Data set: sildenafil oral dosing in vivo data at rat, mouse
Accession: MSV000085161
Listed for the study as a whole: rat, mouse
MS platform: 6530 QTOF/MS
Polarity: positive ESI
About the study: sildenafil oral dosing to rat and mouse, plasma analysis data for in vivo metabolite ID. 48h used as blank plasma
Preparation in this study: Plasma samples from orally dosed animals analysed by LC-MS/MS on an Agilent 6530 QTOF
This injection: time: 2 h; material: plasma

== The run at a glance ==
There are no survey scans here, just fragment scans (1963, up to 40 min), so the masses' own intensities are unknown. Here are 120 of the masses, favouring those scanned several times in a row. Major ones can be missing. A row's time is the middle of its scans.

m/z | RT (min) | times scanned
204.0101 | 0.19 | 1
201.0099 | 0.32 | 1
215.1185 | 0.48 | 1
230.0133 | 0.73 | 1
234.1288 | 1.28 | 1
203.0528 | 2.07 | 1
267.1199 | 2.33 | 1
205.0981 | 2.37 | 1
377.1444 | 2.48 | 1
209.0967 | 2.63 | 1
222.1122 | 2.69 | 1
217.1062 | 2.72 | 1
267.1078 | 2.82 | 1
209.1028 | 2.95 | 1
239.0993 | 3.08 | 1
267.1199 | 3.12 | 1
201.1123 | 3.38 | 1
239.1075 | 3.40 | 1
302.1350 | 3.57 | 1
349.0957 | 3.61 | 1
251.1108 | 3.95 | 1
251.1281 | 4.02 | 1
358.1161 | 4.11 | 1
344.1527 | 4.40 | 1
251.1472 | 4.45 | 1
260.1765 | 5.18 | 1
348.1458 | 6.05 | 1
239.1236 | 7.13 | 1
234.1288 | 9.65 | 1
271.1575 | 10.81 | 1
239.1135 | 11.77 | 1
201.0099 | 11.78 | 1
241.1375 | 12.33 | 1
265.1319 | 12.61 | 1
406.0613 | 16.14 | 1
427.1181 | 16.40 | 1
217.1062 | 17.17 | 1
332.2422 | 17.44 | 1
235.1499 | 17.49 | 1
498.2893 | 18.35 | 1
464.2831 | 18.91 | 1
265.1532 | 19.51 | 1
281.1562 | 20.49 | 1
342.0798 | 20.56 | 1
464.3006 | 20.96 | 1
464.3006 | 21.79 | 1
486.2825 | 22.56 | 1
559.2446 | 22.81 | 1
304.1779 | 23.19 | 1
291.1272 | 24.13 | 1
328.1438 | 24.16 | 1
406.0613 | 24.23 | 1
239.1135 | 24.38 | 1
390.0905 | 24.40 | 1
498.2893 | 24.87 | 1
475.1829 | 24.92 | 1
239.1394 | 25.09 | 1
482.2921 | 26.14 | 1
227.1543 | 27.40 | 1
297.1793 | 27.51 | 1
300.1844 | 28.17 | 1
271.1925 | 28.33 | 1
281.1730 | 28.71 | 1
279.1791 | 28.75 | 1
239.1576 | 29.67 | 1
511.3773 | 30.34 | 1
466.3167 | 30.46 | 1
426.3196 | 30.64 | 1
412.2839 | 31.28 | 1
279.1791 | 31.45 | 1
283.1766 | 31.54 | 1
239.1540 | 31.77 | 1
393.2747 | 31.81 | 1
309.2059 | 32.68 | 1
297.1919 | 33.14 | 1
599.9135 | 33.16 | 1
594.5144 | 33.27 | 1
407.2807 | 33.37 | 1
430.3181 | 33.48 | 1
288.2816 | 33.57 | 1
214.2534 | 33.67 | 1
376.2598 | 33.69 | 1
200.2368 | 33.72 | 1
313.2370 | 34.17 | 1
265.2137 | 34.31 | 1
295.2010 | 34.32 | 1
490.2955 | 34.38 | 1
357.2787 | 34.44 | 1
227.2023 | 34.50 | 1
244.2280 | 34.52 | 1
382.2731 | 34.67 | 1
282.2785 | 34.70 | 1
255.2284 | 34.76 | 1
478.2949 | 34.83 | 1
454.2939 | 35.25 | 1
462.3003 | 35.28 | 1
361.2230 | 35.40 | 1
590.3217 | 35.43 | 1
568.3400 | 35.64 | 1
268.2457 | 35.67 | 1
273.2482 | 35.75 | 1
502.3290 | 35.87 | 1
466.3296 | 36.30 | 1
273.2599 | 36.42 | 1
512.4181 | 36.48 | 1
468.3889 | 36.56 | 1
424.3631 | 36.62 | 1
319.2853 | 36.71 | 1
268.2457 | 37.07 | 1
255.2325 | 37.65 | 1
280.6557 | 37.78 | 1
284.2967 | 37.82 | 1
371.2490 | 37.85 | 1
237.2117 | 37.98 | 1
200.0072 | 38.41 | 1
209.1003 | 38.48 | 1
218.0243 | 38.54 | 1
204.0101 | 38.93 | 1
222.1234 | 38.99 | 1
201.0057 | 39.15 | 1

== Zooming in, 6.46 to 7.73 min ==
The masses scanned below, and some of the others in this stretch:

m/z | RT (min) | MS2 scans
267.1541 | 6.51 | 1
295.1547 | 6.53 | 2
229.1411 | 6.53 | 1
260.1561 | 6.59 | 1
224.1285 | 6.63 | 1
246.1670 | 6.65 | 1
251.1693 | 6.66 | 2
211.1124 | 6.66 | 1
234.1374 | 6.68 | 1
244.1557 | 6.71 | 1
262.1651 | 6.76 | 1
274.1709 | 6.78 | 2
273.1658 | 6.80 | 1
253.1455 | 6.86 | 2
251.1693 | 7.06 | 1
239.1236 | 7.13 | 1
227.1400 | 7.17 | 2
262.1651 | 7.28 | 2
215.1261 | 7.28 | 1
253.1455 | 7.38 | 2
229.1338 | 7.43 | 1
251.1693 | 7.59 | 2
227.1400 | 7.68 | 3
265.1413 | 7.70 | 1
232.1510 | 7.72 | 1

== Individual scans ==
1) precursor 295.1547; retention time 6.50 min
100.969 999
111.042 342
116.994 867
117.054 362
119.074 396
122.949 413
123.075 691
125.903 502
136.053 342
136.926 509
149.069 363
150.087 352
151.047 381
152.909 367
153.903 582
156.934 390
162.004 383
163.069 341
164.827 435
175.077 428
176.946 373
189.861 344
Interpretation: Ion formula probably C16H23O5+. Some main peaks are unassigned, so the spectrum may be mixed.

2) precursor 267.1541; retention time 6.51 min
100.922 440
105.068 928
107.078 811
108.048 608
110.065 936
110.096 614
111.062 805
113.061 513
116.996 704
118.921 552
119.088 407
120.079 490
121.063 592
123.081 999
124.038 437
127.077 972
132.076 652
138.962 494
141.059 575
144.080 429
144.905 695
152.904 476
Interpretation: Unknown.

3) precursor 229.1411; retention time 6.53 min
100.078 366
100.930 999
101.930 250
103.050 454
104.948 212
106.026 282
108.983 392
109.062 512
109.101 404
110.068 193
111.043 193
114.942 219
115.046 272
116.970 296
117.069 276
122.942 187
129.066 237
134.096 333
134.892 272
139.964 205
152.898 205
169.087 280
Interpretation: Fragments with one fitting formula: 134.096 C9H12N+.

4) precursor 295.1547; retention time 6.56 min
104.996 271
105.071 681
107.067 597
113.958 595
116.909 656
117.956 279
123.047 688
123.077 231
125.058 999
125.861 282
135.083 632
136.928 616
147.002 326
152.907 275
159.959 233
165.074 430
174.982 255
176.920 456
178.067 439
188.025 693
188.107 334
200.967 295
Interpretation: Fragments with one fitting formula: 105.071 C8H9+.

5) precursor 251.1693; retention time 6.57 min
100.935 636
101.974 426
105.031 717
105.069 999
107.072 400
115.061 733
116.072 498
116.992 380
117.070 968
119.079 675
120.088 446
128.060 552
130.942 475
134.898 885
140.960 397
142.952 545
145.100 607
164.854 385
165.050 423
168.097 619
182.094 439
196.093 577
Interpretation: Unassigned.

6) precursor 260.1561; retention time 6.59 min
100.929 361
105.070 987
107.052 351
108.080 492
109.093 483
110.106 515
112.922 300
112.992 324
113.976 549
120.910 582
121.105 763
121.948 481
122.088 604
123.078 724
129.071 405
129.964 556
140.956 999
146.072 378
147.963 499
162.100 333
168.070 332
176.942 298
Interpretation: Not annotated.

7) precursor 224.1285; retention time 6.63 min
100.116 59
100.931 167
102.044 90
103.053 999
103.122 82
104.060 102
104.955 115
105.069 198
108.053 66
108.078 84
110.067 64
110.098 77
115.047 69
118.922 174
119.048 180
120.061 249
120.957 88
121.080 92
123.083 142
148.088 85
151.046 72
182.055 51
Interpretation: Ion formula probably C12H18NO3+.

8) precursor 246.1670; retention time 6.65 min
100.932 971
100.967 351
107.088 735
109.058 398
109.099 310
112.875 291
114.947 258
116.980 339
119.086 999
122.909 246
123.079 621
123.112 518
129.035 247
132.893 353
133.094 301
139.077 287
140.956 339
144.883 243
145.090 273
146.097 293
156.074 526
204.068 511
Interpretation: Not annotated.

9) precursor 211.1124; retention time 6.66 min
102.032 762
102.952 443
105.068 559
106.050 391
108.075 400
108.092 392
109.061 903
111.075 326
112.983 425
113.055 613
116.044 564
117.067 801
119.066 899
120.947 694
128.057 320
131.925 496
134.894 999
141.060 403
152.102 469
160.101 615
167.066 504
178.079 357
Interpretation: Ion formula probably C15H15O+. Some main peaks are unassigned, so the spectrum may be mixed.

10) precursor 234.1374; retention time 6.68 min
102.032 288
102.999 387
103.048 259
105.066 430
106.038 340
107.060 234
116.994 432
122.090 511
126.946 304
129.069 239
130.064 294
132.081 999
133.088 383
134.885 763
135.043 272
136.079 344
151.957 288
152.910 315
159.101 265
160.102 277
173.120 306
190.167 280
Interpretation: Unassigned.

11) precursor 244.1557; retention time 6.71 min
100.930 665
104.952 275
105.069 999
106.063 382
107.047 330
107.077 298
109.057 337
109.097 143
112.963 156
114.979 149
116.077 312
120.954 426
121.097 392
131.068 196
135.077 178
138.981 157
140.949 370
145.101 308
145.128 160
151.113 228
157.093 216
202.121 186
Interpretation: Ion formula probably C12H22NO4+. Some main peaks are unassigned, so the spectrum may be mixed.

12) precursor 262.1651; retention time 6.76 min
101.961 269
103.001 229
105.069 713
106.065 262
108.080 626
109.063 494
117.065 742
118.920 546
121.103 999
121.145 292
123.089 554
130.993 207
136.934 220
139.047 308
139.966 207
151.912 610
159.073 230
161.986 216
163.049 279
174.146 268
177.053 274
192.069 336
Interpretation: Ion formula probably C12H24NO5+. Some main peaks are unassigned, so the spectrum may be mixed.

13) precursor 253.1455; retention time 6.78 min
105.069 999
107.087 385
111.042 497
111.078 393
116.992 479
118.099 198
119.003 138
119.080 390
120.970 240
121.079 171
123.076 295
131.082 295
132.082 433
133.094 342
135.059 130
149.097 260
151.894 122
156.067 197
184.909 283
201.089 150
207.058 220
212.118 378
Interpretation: Losses from the precursor: C6H10O4 to 107.087. Fragments with one fitting formula: 149.097 C10H13O+.

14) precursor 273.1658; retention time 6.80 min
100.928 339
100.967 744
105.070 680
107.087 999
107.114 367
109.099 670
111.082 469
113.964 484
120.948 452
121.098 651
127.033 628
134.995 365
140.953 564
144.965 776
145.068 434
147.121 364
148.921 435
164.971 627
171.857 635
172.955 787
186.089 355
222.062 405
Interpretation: Fragments with one fitting formula: 105.070 C8H9+.

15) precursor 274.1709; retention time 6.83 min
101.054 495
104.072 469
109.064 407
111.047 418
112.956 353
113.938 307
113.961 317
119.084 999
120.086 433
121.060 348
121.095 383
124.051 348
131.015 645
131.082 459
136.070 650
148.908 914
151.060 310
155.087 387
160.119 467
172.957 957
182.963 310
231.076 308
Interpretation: Unknown.

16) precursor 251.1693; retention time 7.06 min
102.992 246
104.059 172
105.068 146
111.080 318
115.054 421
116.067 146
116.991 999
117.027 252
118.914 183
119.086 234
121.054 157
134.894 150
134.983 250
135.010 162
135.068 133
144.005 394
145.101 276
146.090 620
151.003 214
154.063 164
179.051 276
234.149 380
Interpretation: No annotation.

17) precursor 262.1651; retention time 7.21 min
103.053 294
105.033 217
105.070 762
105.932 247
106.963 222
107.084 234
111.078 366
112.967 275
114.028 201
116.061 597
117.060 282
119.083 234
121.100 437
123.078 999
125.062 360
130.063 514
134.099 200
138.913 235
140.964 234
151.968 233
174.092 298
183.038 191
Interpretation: Not annotated.

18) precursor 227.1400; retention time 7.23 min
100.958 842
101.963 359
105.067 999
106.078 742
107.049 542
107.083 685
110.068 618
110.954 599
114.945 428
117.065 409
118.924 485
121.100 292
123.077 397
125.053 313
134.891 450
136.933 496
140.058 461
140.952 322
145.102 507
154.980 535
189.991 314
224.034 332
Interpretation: Fragments with one fitting formula: 145.102 C11H13+, 117.065 C4H9N2O2+.

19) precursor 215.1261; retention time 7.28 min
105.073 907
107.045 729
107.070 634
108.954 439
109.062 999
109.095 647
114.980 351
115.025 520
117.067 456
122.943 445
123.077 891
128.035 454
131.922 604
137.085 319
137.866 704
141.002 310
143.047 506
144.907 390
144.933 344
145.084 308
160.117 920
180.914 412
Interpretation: Fragments with one fitting formula: 107.070 C4H11O3+.

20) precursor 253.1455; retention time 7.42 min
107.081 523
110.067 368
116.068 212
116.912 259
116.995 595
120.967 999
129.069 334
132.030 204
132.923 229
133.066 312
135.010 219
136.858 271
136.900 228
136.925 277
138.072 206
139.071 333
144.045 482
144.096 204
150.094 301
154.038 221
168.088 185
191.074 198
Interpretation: Ion formula probably C14H21O4+. The call may need more than this one scan. Some main peaks are unassigned, so the spectrum may be mixed.

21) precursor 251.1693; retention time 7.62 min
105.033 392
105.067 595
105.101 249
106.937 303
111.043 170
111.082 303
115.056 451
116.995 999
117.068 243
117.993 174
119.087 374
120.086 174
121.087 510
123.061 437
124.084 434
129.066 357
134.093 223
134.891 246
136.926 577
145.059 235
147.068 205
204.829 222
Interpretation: No annotation.

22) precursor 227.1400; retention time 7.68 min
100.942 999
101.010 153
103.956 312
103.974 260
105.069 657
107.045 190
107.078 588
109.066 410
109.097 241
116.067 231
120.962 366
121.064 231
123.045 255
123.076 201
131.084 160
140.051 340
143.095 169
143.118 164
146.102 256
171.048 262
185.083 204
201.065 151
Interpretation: Ion formula probably C11H19N2O3+. This ion alone may not settle the call. Some main peaks are unassigned, so the spectrum may be mixed.

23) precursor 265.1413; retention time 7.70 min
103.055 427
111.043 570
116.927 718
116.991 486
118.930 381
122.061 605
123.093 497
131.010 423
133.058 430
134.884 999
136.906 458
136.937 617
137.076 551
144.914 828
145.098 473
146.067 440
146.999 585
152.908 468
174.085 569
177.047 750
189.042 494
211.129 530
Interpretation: No confident match or formula.

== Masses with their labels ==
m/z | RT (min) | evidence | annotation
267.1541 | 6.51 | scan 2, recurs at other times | no label (perhaps background, or a peak's tail)
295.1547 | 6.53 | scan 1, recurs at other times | tentatively C16H23O5+ (the spectrum may be mixed) (perhaps background, or a peak's tail)
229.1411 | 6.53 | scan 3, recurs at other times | no label (perhaps background, or a peak's tail)
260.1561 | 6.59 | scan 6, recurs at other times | no label (perhaps background, or a peak's tail)
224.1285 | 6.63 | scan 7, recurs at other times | tentatively C12H18NO3+ (perhaps background, or a peak's tail)
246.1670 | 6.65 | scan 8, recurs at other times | no label (perhaps background, or a peak's tail)
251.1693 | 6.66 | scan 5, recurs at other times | no label (perhaps background, or a peak's tail)
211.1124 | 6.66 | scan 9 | tentatively C15H15O+ (the spectrum may be mixed)
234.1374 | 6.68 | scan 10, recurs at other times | no label (perhaps background, or a peak's tail)
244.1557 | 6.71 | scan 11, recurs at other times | tentatively C12H22NO4+ (the spectrum may be mixed) (perhaps background, or a peak's tail)
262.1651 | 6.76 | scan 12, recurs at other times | tentatively C12H24NO5+ (the spectrum may be mixed) (perhaps background, or a peak's tail)
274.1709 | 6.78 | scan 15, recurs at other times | no label (perhaps background, or a peak's tail)
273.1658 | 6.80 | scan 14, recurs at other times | no label (perhaps background, or a peak's tail)
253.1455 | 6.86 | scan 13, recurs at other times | no label (perhaps background, or a peak's tail)
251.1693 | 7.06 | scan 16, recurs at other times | no label (perhaps background, or a peak's tail)
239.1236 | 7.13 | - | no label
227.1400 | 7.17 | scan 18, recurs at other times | no label (perhaps background, or a peak's tail)
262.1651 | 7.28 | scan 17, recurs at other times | no label (perhaps background, or a peak's tail)
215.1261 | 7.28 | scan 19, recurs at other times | no label (perhaps background, or a peak's tail)
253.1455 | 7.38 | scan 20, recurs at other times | tentatively C14H21O4+ (the spectrum may be mixed) (perhaps background, or a peak's tail)
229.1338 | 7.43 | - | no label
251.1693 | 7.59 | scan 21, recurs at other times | no label (perhaps background, or a peak's tail)
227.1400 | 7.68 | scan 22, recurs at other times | tentatively C11H19N2O3+ (the spectrum may be mixed) (perhaps background, or a peak's tail)
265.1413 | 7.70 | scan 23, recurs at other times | no label (perhaps background, or a peak's tail)
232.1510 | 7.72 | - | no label